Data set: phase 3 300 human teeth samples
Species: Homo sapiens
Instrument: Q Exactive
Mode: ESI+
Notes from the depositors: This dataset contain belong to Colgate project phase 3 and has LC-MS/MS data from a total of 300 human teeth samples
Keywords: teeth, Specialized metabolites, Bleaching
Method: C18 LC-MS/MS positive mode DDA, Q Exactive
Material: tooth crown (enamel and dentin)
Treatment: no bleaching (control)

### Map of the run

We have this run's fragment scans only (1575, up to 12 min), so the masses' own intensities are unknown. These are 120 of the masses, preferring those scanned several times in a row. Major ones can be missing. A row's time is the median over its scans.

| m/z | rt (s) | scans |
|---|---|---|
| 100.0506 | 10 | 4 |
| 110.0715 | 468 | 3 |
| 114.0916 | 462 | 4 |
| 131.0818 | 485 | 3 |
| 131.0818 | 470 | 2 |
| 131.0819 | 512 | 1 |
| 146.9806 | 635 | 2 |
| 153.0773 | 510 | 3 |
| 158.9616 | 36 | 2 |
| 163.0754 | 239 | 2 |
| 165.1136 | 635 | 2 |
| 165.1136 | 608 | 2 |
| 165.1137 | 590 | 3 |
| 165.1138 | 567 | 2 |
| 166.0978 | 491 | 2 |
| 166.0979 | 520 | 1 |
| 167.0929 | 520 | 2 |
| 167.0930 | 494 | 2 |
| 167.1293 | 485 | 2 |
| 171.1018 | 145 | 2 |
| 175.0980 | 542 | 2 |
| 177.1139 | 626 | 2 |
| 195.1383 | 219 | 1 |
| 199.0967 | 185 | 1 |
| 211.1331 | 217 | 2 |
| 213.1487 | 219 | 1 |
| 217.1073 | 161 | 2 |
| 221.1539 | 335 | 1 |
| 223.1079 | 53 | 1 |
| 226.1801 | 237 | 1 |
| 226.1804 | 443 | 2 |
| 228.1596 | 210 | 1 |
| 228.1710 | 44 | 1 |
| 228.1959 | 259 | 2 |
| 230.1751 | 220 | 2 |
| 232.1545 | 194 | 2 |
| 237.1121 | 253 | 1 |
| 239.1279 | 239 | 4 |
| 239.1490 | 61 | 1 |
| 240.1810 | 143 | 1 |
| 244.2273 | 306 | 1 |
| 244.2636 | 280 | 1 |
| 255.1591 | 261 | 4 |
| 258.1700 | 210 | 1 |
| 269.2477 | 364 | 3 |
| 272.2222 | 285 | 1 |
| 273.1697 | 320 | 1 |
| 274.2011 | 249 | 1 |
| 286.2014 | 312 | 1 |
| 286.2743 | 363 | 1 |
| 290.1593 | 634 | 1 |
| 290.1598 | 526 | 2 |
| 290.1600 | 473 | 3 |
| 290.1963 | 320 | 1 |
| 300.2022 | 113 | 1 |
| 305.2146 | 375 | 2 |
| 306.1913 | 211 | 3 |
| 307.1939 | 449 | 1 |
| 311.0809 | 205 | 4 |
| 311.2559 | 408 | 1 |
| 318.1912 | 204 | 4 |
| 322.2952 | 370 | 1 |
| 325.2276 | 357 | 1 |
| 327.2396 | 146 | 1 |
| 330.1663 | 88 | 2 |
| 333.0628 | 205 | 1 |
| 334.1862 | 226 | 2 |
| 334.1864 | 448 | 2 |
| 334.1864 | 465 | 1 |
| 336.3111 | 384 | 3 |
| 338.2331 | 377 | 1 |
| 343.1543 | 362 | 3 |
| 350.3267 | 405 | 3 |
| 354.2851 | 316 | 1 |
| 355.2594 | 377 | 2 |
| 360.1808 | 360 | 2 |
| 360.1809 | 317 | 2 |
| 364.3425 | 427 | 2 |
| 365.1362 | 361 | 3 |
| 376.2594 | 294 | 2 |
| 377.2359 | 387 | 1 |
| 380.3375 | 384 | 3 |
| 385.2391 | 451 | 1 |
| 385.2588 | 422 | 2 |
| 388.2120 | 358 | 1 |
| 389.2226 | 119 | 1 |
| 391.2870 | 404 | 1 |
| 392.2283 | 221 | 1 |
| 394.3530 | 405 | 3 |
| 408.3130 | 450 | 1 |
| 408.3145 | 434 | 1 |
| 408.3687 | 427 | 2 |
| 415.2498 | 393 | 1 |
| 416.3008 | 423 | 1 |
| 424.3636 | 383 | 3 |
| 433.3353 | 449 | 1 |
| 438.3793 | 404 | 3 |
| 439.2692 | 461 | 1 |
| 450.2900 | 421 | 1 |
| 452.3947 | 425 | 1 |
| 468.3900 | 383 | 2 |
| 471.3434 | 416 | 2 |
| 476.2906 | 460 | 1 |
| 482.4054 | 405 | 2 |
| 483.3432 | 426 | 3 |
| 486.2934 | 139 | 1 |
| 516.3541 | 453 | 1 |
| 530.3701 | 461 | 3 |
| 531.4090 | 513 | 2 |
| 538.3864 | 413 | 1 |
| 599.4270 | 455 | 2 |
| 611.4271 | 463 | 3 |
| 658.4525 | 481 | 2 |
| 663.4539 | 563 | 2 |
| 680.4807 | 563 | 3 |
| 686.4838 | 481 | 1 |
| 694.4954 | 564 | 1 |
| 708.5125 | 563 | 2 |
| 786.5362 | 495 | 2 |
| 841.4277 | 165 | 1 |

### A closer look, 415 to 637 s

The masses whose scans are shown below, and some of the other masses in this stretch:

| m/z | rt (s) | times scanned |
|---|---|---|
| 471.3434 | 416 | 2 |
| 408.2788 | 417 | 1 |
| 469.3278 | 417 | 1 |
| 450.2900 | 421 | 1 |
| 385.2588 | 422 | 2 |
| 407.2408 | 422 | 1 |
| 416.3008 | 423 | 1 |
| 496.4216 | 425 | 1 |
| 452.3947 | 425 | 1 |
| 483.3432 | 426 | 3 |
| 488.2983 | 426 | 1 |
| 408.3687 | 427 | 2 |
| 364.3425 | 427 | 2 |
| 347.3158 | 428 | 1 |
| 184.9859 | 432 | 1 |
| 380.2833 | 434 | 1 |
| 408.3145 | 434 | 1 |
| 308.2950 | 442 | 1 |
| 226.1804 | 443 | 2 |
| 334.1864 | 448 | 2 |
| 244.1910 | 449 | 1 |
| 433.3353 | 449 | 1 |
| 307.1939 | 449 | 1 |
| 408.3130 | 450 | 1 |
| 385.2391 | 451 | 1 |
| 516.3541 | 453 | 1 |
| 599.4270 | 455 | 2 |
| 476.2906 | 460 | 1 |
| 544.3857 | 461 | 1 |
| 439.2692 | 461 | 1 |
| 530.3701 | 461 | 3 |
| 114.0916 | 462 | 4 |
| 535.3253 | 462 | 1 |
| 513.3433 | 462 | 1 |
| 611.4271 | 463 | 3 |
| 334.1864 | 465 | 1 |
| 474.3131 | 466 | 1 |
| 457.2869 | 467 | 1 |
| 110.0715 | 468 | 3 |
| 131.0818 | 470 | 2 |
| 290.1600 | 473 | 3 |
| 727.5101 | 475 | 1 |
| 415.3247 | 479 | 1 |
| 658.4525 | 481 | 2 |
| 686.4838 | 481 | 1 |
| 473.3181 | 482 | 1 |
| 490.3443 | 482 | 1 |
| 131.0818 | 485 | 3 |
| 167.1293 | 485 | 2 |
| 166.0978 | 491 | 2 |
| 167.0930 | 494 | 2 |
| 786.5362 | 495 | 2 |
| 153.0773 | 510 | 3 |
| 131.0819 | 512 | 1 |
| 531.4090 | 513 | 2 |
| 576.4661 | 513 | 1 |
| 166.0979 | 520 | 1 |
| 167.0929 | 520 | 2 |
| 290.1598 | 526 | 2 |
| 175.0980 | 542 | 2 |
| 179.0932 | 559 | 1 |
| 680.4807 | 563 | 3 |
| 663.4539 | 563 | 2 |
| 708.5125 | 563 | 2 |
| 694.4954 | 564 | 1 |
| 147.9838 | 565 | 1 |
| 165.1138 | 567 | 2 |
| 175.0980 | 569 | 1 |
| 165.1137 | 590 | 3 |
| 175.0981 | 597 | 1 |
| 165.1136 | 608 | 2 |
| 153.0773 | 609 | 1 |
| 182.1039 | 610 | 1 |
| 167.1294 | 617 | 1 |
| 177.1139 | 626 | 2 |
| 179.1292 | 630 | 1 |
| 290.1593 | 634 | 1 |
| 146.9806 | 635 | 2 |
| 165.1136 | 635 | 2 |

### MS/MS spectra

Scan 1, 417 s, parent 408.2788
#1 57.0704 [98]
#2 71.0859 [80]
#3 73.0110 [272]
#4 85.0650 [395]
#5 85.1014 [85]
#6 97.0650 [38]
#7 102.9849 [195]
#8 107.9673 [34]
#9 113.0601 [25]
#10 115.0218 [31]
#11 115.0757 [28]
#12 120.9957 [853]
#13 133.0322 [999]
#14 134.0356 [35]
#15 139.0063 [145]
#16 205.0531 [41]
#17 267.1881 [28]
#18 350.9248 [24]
By mass alone: 85.1014 C6H13+, 85.0650 C5H9O+, 71.0859 C5H11+, 57.0704 C4H9+. Candidate ion formulas, none certain: C20H42NO5S+, score 0.35.

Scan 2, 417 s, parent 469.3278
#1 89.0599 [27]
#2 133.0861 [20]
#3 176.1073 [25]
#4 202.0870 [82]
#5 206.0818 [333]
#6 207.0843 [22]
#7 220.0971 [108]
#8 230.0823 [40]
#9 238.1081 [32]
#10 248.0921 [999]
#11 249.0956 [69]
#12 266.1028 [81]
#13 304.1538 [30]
C25H45N2O6+; most likely C25H41NO6 as [M+NH4]+. No structure assigned.
Peak formulas, by exact mass:
- 202.0870 = C12H12NO2+
- 206.0818 = C11H12NO3+
- 220.0971 = C12H14NO3+
- 230.0823 = C13H12NO3+
- 248.0921 = C13H14NO4+

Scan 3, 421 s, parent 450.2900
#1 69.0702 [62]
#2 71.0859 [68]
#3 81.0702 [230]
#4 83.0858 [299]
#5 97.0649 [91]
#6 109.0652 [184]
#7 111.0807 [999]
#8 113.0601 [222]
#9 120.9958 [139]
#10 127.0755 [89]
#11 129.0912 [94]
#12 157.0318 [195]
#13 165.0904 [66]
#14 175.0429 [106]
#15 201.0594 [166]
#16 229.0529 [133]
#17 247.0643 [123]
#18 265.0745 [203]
By mass alone: 129.0912 C7H13O2+, 127.0755 C7H11O2+, 113.0601 C6H9O2+, 111.0807 C7H11O+, 109.0652 C7H9O+, 97.0649 C6H9O+, 83.0858 C6H11+, 81.0702 C6H9+, 71.0859 C5H11+, 69.0702 C5H9+. Candidate ion formulas, none certain: C22H44NO6S+, score 0.27.

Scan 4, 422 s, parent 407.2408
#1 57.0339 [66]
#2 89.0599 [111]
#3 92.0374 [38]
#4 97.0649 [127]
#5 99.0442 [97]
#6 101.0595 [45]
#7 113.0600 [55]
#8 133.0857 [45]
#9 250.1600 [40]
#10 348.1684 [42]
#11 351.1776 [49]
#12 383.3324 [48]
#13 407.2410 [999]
Tentative composition C21H36NaO6+. This scan alone may not settle the call.
Chance of each structure for C21H36O6 [M+Na]+:
- trimethyl 1,3,5-tripropylcyclohexane-1,3,5-tricarboxylate, CCCC1(C(=O)OC)CC(CCC)(C(=O)OC)CC(CCC)(C(=O)OC)C1, p=17%
- tributyl cyclohexane-1,2,4-tricarboxylate, CCCCOC(=O)C1CCC(C(=O)OCCCC)C(C(=O)OCCCC)C1, p=3%
- something else, p=80%
Peak formulas, by exact mass:
- 57.0339 = C3H5O+
- 97.0649 = C6H9O+
- 99.0442 = C5H7O2+
- 101.0595 = C5H9O2+
- 113.0600 = C6H9O2+
- 351.1776 = C17H28NaO6+ (C4H8 lost)
- 407.2410 = precursor

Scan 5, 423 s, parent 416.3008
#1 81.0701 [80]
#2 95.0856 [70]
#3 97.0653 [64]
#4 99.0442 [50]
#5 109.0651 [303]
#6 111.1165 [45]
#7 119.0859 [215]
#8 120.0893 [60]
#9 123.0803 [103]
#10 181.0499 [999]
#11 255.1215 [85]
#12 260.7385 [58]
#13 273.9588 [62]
By mass alone: 123.0803 C8H11O+, 119.0859 C9H11+, 109.0651 C7H9O+, 99.0442 C5H7O2+, 97.0653 C6H9O+, 95.0856 C7H11+, 81.0701 C6H9+.

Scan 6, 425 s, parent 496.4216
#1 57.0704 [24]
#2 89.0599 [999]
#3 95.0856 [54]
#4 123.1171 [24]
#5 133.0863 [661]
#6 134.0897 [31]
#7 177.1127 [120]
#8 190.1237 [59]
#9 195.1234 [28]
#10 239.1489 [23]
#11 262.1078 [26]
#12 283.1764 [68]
C26H58NO7+; most likely C26H54O7 as [M+NH4]+. No structure assigned.
Peak formulas, by exact mass:
- 95.0856 = C7H11+
- 190.1237 = C12H16NO+
- 283.1764 = C12H27O7+

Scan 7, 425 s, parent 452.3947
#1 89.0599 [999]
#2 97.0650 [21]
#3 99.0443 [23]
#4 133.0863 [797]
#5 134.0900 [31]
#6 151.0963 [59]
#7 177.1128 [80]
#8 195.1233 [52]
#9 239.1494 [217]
[M+NH4]+ of C24H50O6; probably CCCCCCCCCCCCCCOCCOCCOCCOCCOCCO or a near isomer. Class: Organooxygen compounds.
Peak formulas, by exact mass:
- 151.0963 = C6H15O4+
- 195.1233 = C8H19O5+
- 239.1494 = C10H23O6+

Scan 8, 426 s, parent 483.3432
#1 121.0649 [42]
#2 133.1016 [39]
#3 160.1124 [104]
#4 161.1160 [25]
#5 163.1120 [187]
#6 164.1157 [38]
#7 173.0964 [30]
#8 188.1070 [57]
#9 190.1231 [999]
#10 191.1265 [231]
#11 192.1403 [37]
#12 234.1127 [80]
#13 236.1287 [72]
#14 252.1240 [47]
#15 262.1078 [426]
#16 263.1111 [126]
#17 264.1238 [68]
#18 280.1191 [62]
Tentative composition C26H47N2O6+. This ion alone may not settle the call.
Peak formulas, by exact mass:
- 121.0649 = C8H9O+
- 160.1124 = C11H14N+
- 163.1120 = C11H15O+
- 188.1070 = C12H14NO+
- 190.1231 = C12H16NO+
- 234.1127 = C13H16NO3+
- 236.1287 = C13H18NO3+
- 252.1240 = C13H18NO4+
- 262.1078 = C14H16NO4+
- 264.1238 = C14H18NO4+

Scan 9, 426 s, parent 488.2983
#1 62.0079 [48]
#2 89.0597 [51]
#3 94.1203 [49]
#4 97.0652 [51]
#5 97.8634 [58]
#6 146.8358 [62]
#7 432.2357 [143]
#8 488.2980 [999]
Tentative composition C26H43NNaO6+.
Peak formulas, by exact mass:
- 97.0652 = C6H9O+
- 432.2357 = C22H35NNaO6+ (C4H8 lost)
- 488.2980 = precursor

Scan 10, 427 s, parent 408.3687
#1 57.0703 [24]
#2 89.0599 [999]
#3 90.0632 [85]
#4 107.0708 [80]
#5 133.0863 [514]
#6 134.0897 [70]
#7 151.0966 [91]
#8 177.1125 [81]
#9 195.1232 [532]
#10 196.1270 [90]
Tentatively 2-[2-[2-(2-tetradecoxyethoxy)ethoxy]ethoxy]ethanol, CCCCCCCCCCCCCCOCCOCCOCCOCCO or a related isomer (C22H46O5, [M+NH4]+). Class: Organooxygen compounds.
Peak formulas, by exact mass:
- 107.0708 = C4H11O3+
- 151.0966 = C6H15O4+
- 195.1232 = C8H19O5+

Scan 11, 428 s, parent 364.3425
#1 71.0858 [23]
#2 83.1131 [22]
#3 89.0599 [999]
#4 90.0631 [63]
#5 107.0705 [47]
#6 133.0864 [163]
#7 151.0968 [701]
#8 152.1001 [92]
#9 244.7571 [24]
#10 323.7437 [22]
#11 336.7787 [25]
Tentatively 2-[2-(2-tetradecoxyethoxy)ethoxy]ethanol, CCCCCCCCCCCCCCOCCOCCOCCO or a related isomer (C20H42O4, [M+NH4]+).
Peak formulas, by exact mass:
- 107.0705 = C4H11O3+
- 151.0968 = C6H15O4+

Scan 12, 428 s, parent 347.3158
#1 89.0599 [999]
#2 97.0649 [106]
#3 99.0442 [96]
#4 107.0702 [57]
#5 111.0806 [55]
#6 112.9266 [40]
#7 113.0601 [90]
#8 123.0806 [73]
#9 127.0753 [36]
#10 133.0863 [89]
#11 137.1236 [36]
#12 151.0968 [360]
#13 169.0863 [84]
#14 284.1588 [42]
Comes out with scan 11, and the two masses fit one molecule, C20H42O4, as [M+NH4]+ there and [M+H]+ here. Tentatively 2-[2-(2-tetradecoxyethoxy)ethoxy]ethanol, CCCCCCCCCCCCCCOCCOCCOCCO or a related isomer (C20H42O4, [M+H]+). Class: Organooxygen compounds.
Peak formulas, by exact mass:
- 97.0649 = C6H9O+
- 99.0442 = C5H7O2+
- 107.0702 = C4H11O3+
- 111.0806 = C7H11O+
- 113.0601 = C6H9O2+
- 123.0806 = C8H11O+
- 151.0968 = C6H15O4+

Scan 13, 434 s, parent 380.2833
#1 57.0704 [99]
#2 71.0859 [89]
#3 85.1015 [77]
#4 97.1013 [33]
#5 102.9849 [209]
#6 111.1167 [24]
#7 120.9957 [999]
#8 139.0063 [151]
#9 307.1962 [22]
C19H42NO4S+; most likely C19H38O4S as [M+NH4]+. No structure assigned.
Peak formulas, by exact mass:
- 57.0704 = C4H9+
- 71.0859 = C5H11+
- 85.1015 = C6H13+
- 102.9849 = C3H3O2S+
- 120.9957 = C3H5O3S+
- 139.0063 = C3H7O4S+

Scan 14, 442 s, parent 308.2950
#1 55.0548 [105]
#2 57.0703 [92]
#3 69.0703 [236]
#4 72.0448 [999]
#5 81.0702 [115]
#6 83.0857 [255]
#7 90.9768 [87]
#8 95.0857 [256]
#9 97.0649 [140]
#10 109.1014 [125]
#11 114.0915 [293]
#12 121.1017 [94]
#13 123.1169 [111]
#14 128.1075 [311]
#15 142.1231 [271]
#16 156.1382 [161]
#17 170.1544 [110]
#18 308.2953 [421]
Tentatively the lipid FA 18:2 amide of dimethylamine (C20H37NO, [M+H]+).
Peak formulas, by exact mass:
- 55.0548 = C4H7+
- 57.0703 = C4H9+
- 69.0703 = C5H9+
- 72.0448 = C3H6NO+
- 81.0702 = C6H9+
- 83.0857 = C6H11+
- 95.0857 = C7H11+
- 97.0649 = C6H9O+
- 109.1014 = C8H13+
- 114.0915 = C6H12NO+
- 121.1017 = C9H13+
- 123.1169 = C9H15+
- 128.1075 = C7H14NO+
- 142.1231 = C8H16NO+
- 156.1382 = C9H18NO+
- 170.1544 = C10H20NO+
- 308.2953 = precursor

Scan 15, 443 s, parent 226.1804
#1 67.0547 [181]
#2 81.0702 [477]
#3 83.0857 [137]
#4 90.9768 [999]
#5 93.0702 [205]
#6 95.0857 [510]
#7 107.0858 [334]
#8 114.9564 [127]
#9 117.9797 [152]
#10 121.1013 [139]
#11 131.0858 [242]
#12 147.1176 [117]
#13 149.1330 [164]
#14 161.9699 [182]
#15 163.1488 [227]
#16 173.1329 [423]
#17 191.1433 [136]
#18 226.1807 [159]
The ion is C13H24NO2+. This scan alone may not settle the call.
Peak formulas, by exact mass:
- 67.0547 = C5H7+
- 81.0702 = C6H9+
- 83.0857 = C6H11+
- 93.0702 = C7H9+
- 95.0857 = C7H11+
- 107.0858 = C8H11+
- 121.1013 = C9H13+
- 131.0858 = C10H11+
- 147.1176 = C11H15+
- 149.1330 = C11H17+ (C2H7NO2 lost)
- 163.1488 = C12H19+ (CH5NO2 lost)
- 173.1329 = C13H17+ (2 H2O + NH3 lost)
- 191.1433 = C13H19O+ (H2O + NH3 lost)
- 226.1807 = precursor

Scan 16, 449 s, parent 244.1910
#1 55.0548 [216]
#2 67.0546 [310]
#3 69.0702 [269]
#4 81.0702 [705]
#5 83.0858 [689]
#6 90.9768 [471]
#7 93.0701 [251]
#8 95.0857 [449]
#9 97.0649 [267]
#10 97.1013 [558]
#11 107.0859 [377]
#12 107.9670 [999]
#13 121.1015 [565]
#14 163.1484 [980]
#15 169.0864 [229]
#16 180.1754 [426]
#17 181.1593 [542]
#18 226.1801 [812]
The ion is C13H26NO3+.
Chance of each structure for C13H25NO3 [M+H]+:
- 13-amino-13-oxotridecanoic acid, NC(=O)CCCCCCCCCCCC(=O)O (in silico), p=13%
- something else, p=87%
Peak formulas, by exact mass:
- 55.0548 = C4H7+
- 67.0546 = C5H7+
- 69.0702 = C5H9+
- 81.0702 = C6H9+
- 83.0858 = C6H11+
- 93.0701 = C7H9+
- 95.0857 = C7H11+
- 97.0649 = C6H9O+
- 97.1013 = C7H13+
- 107.0859 = C8H11+
- 121.1015 = C9H13+
- 163.1484 = C12H19+
- 180.1754 = C12H22N+ (CH2O2 + H2O lost)
- 181.1593 = C12H21O+ (CH5NO2 lost)
- 226.1801 = C13H24NO2+ (H2O lost)

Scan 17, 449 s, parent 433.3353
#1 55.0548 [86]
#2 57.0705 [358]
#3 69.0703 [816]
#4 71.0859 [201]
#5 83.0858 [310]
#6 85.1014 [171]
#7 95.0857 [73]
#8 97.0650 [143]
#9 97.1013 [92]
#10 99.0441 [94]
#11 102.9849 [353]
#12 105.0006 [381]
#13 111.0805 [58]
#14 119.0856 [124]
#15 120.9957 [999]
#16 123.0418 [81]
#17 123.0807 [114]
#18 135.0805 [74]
By mass alone: 135.0805 C9H11O+, 123.0807 C8H11O+, 119.0856 C9H11+, 111.0805 C7H11O+, 99.0441 C5H7O2+, 97.1013 C7H13+, 97.0650 C6H9O+, 95.0857 C7H11+, 85.1014 C6H13+, 83.0858 C6H11+, 71.0859 C5H11+, 69.0703 C5H9+, 57.0705 C4H9+, 55.0548 C4H7+. Candidate ion formulas, none certain: C24H49O4S+, score 0.44.

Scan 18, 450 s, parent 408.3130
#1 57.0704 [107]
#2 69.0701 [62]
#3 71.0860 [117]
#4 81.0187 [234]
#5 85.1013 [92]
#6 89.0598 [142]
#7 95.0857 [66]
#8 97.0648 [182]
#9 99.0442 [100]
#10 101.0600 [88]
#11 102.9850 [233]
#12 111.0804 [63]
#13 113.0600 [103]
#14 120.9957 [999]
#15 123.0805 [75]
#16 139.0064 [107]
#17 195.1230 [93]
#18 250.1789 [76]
Tentative composition C21H46NO4S+. This scan alone may not settle the call.
Peak formulas, by exact mass:
- 57.0704 = C4H9+
- 69.0701 = C5H9+
- 71.0860 = C5H11+
- 85.1013 = C6H13+
- 95.0857 = C7H11+
- 97.0648 = C6H9O+
- 99.0442 = C5H7O2+
- 101.0600 = C5H9O2+
- 102.9850 = C3H3O2S+
- 111.0804 = C7H11O+
- 113.0600 = C6H9O2+
- 120.9957 = C3H5O3S+
- 123.0805 = C8H11O+
- 139.0064 = C3H7O4S+

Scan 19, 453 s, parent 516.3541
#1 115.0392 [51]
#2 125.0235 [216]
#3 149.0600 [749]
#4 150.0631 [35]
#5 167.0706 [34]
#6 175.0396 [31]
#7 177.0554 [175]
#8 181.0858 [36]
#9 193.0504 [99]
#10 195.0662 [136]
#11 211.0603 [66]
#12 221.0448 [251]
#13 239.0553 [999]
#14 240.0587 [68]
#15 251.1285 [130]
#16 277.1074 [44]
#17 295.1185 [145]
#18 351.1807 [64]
C27H50NO8+; most likely C27H46O8 as [M+NH4]+. No structure assigned. This scan alone may not settle the call.
Peak formulas, by exact mass:
- 115.0392 = C5H7O3+
- 125.0235 = C6H5O3+
- 149.0600 = C9H9O2+
- 177.0554 = C10H9O3+
- 193.0504 = C10H9O4+
- 195.0662 = C10H11O4+
- 211.0603 = C10H11O5+
- 221.0448 = C11H9O5+
- 239.0553 = C11H11O6+
- 251.1285 = C14H19O4+
- 277.1074 = C15H17O5+

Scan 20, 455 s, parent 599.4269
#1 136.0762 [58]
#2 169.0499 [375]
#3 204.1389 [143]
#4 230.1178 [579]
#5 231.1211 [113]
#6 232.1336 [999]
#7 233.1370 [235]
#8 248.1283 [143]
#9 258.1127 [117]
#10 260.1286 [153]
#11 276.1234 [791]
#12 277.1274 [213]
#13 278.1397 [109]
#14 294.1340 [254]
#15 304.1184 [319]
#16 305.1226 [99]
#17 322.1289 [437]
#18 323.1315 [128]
By mass alone: 169.0499 C8H9O4+, 136.0762 C8H10NO+.

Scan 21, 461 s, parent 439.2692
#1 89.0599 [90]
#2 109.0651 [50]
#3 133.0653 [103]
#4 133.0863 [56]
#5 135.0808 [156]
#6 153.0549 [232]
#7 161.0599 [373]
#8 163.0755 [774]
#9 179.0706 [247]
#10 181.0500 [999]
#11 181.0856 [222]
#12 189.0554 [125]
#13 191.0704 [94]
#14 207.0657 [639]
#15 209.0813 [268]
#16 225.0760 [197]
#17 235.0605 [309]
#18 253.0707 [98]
Tentative composition C24H39O7+. This spectrum alone may not be enough to confirm it.
Peak formulas, by exact mass:
- 109.0651 = C7H9O+
- 133.0653 = C9H9O+
- 135.0808 = C9H11O+
- 153.0549 = C8H9O3+
- 161.0599 = C10H9O2+
- 163.0755 = C10H11O2+
- 179.0706 = C10H11O3+
- 181.0500 = C9H9O4+
- 181.0856 = C10H13O3+
- 189.0554 = C11H9O3+
- 191.0704 = C11H11O3+
- 207.0657 = C11H11O4+
- 209.0813 = C11H13O4+
- 225.0760 = C11H13O5+
- 235.0605 = C12H11O5+
- 253.0707 = C12H13O6+

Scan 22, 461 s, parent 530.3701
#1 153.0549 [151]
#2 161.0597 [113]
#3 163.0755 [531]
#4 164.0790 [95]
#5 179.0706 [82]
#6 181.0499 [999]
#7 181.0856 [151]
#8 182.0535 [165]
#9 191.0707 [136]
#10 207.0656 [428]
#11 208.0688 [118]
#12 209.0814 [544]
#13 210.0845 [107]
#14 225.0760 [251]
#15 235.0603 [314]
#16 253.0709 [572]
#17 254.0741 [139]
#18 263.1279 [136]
C28H52NO8+; most likely C28H48O8 as [M+NH4]+. No structure assigned. This scan alone may not settle the call.
Peak formulas, by exact mass:
- 153.0549 = C8H9O3+
- 161.0597 = C10H9O2+
- 163.0755 = C10H11O2+
- 179.0706 = C10H11O3+
- 181.0499 = C9H9O4+
- 181.0856 = C10H13O3+
- 191.0707 = C11H11O3+
- 207.0656 = C11H11O4+
- 209.0814 = C11H13O4+
- 225.0760 = C11H13O5+
- 235.0603 = C12H11O5+
- 253.0709 = C12H13O6+
- 263.1279 = C15H19O4+

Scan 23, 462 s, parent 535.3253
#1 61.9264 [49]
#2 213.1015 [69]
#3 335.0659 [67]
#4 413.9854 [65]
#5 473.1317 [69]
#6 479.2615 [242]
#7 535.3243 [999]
Comes out with scan 22, and together they fit one molecule, C28H48O8, as [M+NH4]+ there and [M+Na]+ here. The ion is then C28H48NaO8+.

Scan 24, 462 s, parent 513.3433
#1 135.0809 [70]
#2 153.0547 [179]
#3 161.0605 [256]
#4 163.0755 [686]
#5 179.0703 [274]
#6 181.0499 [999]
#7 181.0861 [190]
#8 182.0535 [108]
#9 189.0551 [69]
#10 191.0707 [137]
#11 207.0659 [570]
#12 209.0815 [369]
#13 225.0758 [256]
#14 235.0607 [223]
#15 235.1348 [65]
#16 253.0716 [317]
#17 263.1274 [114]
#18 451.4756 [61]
Elutes with scan 22, and together they fit one molecule, C28H48O8, as [M+NH4]+ there and [M+H]+ here. So this ion is probably C28H49O8+.
Peak formulas, by exact mass:
- 135.0809 = C9H11O+
- 153.0547 = C8H9O3+
- 161.0605 = C10H9O2+
- 163.0755 = C10H11O2+
- 179.0703 = C10H11O3+
- 181.0499 = C9H9O4+
- 181.0861 = C10H13O3+
- 189.0551 = C11H9O3+
- 191.0707 = C11H11O3+
- 207.0659 = C11H11O4+
- 209.0815 = C11H13O4+
- 225.0758 = C11H13O5+
- 235.0607 = C12H11O5+
- 253.0716 = C12H13O6+
- 263.1274 = C15H19O4+

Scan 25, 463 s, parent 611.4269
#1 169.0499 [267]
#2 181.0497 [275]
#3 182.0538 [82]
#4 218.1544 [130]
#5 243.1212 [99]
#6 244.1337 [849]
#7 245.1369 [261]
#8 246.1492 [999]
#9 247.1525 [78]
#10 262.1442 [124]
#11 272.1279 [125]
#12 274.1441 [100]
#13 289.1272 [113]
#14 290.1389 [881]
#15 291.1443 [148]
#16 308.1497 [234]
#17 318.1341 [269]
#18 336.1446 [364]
By mass alone: 169.0499 C8H9O4+.

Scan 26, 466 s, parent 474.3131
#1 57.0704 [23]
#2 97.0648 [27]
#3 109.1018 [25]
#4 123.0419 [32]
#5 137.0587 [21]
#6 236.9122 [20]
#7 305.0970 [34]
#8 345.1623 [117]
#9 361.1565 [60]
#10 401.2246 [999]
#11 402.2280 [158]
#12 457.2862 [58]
Tentative composition C28H45NO3P+.
Peak formulas, by exact mass:
- 345.1623 = C20H26O3P+
- 401.2246 = C24H34O3P+ (C4H11N lost)
- 457.2862 = C28H42O3P+ (NH3 lost)

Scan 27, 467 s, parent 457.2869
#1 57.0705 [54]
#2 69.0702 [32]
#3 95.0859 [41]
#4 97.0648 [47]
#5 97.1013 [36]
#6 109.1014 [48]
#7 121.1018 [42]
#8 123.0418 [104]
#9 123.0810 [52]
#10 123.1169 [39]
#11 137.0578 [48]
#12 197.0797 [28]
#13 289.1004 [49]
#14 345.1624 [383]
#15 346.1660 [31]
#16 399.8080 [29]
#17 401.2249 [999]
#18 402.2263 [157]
Tentative composition C28H42O3P+.
Chance of each structure for C28H41O3P [M+H]+:
- CC(C)(C)c1cc(C(C)(C)C)c2op(O)oc3c(C(C)(C)C)cc(C(C)(C)C)cc3c2c1, p=27%
- something else, p=73%
Peak formulas, by exact mass:
- 57.0705 = C4H9+
- 95.0859 = C7H11+
- 109.1014 = C8H13+
- 121.1018 = C9H13+
- 289.1004 = C16H18O3P+
- 345.1624 = C20H26O3P+
- 401.2249 = C24H34O3P+ (C4H8 lost)

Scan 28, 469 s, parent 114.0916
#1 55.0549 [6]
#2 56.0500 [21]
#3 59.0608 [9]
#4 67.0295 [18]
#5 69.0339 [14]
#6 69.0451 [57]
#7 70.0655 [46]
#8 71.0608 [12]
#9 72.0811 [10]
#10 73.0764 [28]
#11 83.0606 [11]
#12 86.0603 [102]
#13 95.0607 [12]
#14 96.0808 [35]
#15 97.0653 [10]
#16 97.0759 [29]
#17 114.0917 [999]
C6H12NO+; most likely C6H11NO as [M+H]+. No structure assigned.
Chance of each structure for C6H11NO [M+H]+:
- 4-(ethylamino)but-3-en-2-one, CCNC=CC(C)=O, p=6%
- Caprolactam, OC1=NCCCCC1, p=5%
- something else, p=89%
Peak formulas, by exact mass:
- 55.0549 = C4H7+ (C2H5NO lost)
- 56.0500 = C3H6N+ (C3H6O lost)
- 69.0339 = C4H5O+ (C2H7N lost)
- 70.0655 = C4H8N+ (C2H4O lost)
- 72.0811 = C4H10N+ (C2H2O lost)
- 86.0603 = C4H8NO+ (C2H4 lost)
- 96.0808 = C6H10N+ (H2O lost)
- 97.0653 = C6H9O+ (NH3 lost)
- 114.0917 = precursor

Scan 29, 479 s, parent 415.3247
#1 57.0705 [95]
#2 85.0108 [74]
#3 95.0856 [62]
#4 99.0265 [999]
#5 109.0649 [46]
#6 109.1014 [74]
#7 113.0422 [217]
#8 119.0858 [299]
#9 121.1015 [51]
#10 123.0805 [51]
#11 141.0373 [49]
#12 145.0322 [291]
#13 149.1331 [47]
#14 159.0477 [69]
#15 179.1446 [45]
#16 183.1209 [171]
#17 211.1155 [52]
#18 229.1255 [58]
By mass alone: 123.0805 C8H11O+, 121.1015 C9H13+, 119.0858 C9H11+, 109.1014 C8H13+, 95.0856 C7H11+, 57.0705 C4H9+. Candidate ion formulas, none certain: C24H47O3S+, score 0.49.

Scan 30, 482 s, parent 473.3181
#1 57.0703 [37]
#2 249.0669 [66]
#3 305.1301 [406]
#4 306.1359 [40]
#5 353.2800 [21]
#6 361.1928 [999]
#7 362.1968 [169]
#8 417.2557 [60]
C29H46O3P+; most likely C29H45O3P as [M+H]+. No structure assigned. Class: Benzene and substituted derivatives.
Peak formulas, by exact mass:
- 305.1301 = C17H22O3P+
- 361.1928 = C21H30O3P+
- 417.2557 = C25H38O3P+ (C4H8 lost)

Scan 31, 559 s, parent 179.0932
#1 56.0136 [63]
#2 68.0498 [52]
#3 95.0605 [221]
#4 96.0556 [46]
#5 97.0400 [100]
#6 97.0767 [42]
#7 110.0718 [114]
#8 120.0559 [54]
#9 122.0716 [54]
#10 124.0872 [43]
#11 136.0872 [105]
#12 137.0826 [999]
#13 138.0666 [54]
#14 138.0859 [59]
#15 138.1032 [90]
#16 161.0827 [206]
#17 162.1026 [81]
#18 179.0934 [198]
C8H11N4O+; most likely C8H10N4O as [M+H]+. No structure assigned.
Peak formulas, by exact mass:
- 56.0136 = C2H2NO+
- 68.0498 = C4H6N+
- 95.0605 = C5H7N2+ (C3H4N2O lost)
- 96.0556 = C4H6N3+ (C4H5NO lost)
- 97.0400 = C4H5N2O+ (C4H6N2 lost)
- 97.0767 = C5H9N2+ (C3H2N2O lost)
- 110.0718 = C5H8N3+ (C3H3NO lost)
- 120.0559 = C6H6N3+ (C2H5NO lost)
- 122.0716 = C6H8N3+ (C2H3NO lost)
- 124.0872 = C6H10N3+ (C2HNO lost)
- 136.0872 = C7H10N3+ (HNCO lost)
- 137.0826 = C6H9N4+ (C2H2O lost)
- 138.0666 = C6H8N3O+ (C2H3N lost)
- 161.0827 = C8H9N4+ (H2O lost)
- 179.0934 = precursor

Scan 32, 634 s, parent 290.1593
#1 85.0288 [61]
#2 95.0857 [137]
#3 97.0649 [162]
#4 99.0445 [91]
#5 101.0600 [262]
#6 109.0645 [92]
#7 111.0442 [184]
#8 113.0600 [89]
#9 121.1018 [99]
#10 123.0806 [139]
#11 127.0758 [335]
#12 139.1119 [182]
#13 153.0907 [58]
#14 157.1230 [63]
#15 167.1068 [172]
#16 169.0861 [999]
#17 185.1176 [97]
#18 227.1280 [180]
C13H24NO6+; most likely C13H20O6 as [M+NH4]+. No structure assigned.
Chance of each structure for C13H20O6 [M+NH4]+:
- 6,8-dioxotridecanedioic acid, O=C(O)CCCCC(=O)CC(=O)CCCCC(=O)O, p=5%
- CCC1CC(=O)OC(C)CC(=O)OC(C)CC(=O)O1, p=3%
- CC(C)(CC(=O)CC(=O)CC(C)(C)C(=O)O)C(=O)O (in silico), p=3%
- something else, p=89%
Peak formulas, by exact mass:
- 85.0288 = C4H5O2+
- 95.0857 = C7H11+
- 97.0649 = C6H9O+
- 99.0445 = C5H7O2+
- 101.0600 = C5H9O2+
- 109.0645 = C7H9O+
- 111.0442 = C6H7O2+
- 113.0600 = C6H9O2+
- 121.1018 = C9H13+
- 123.0806 = C8H11O+
- 127.0758 = C7H11O2+
- 139.1119 = C9H15O+
- 153.0907 = C9H13O2+
- 157.1230 = C9H17O2+
- 167.1068 = C10H15O2+
- 169.0861 = C9H13O3+
- 185.1176 = C10H17O3+
- 227.1280 = C12H19O4+ (CH5NO2 lost)

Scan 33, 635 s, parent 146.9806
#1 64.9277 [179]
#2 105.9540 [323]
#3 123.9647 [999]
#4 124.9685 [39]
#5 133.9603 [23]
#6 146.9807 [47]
Likely magnesium adduct ion: MgC2H4N2O2Cl+.

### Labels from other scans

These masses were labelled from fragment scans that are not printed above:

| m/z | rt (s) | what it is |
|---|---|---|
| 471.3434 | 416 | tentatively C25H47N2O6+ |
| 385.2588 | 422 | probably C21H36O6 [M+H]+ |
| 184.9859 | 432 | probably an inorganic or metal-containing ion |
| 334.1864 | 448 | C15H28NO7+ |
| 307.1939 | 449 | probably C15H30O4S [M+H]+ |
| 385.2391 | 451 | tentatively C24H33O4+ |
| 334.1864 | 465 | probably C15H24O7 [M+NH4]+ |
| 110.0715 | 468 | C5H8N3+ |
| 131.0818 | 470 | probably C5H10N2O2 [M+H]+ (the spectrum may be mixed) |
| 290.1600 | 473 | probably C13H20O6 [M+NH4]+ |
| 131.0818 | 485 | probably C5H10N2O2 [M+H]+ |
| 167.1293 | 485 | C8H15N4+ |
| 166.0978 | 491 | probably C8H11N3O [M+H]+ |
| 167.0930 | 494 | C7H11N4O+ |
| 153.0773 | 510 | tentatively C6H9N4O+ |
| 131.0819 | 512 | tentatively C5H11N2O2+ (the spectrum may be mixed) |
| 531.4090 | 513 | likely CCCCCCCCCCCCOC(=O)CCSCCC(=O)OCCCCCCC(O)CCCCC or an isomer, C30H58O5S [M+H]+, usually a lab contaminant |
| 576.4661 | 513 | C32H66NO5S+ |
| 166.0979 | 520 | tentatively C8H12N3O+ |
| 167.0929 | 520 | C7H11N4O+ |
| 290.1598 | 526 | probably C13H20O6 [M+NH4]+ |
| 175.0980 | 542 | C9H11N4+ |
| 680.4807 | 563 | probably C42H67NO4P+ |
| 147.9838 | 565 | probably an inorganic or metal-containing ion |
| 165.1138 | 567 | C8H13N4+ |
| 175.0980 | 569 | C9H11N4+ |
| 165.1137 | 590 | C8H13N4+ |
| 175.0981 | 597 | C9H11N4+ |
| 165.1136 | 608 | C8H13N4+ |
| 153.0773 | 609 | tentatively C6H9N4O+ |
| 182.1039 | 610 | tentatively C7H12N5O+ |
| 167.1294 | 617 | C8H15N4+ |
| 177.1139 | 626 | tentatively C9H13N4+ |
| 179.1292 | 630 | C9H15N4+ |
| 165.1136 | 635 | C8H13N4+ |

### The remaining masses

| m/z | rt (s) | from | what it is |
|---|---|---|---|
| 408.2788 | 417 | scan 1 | not assigned |
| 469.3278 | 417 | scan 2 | probably C25H41NO6 [M+NH4]+ |
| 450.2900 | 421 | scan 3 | not assigned |
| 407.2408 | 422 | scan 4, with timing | probably [M+Na]+ of the molecule that gives 385.2588 (C21H36O6) |
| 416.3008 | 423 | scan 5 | not assigned |
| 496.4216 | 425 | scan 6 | probably C26H54O7 [M+NH4]+ |
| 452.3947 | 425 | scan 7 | likely CCCCCCCCCCCCCCOCCOCCOCCOCCOCCO or an isomer, C24H50O6 [M+NH4]+, usually a lab contaminant |
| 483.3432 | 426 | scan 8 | tentatively C26H47N2O6+ |
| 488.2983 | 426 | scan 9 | tentatively C26H43NNaO6+ |
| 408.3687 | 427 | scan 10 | tentatively 2-[2-[2-(2-tetradecoxyethoxy)ethoxy]ethoxy]ethanol or an isomer, C22H46O5 [M+NH4]+, usually a lab contaminant |
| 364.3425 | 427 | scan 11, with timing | probably [M+NH4]+ of the molecule that gives 347.3158 (tentatively 2-[2-(2-tetradecoxyethoxy)ethoxy]ethanol or an isomer), usually a lab contaminant |
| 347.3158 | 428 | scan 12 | tentatively 2-[2-(2-tetradecoxyethoxy)ethoxy]ethanol or an isomer, C20H42O4 [M+H]+, usually a lab contaminant |
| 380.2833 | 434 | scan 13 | probably C19H38O4S [M+NH4]+ |
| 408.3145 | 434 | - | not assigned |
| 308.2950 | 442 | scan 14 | tentatively FA 18:2 amide of dimethylamine, C20H37NO [M+H]+ |
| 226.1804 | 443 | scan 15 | probably C13H24NO2+ |
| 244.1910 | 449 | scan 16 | C13H26NO3+ |
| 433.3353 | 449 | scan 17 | not assigned |
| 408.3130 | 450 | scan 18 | tentatively C21H46NO4S+ |
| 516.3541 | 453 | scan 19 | probably C27H46O8 [M+NH4]+ |
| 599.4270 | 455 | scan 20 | not assigned |
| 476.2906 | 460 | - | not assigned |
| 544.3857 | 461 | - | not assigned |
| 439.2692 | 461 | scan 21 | tentatively C24H39O7+ |
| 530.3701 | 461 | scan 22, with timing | probably [M+NH4]+ of the molecule that gives 513.3433 (C28H48O8) |
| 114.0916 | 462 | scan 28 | probably C6H11NO [M+H]+ |
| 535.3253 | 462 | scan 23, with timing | probably [M+Na]+ of the molecule that gives 513.3433 (C28H48O8) |
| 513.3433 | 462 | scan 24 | probably C28H48O8 [M+H]+ |
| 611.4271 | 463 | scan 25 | not assigned |
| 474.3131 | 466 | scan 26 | tentatively C28H45NO3P+ |
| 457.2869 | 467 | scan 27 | tentatively C28H42O3P+ |
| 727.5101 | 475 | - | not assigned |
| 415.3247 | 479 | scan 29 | not assigned |
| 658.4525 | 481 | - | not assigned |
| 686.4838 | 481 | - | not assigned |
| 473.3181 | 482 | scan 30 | probably C29H45O3P [M+H]+ |
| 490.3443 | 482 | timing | probably [M+NH4]+ of the molecule that gives 473.3181 (C29H45O3P) |
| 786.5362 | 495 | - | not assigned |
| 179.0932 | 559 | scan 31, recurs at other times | probably C8H10N4O [M+H]+ (perhaps background, or a peak's tail) |
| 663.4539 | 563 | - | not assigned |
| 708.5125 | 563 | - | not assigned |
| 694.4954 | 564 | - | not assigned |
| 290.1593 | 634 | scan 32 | probably C13H20O6 [M+NH4]+ |
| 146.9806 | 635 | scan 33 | probably a magnesium adduct ion |

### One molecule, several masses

- At 422 s, 2 masses probably come from one molecule, C21H36O6: 385.2588 [M+H]+ and 407.2408 [M+Na]+.
- At 428 s, 2 masses probably come from one molecule, tentatively 2-[2-(2-tetradecoxyethoxy)ethoxy]ethanol or an isomer (C20H42O4), usually a lab contaminant: 347.3158 [M+H]+ and 364.3425 [M+NH4]+.
- At 462 s, 3 masses probably come from one molecule, C28H48O8: 513.3433 [M+H]+, 535.3253 [M+Na]+ and 530.3701 [M+NH4]+.
- At 482 s, 2 masses probably come from one molecule, C29H45O3P: 473.3181 [M+H]+ and 490.3443 [M+NH4]+.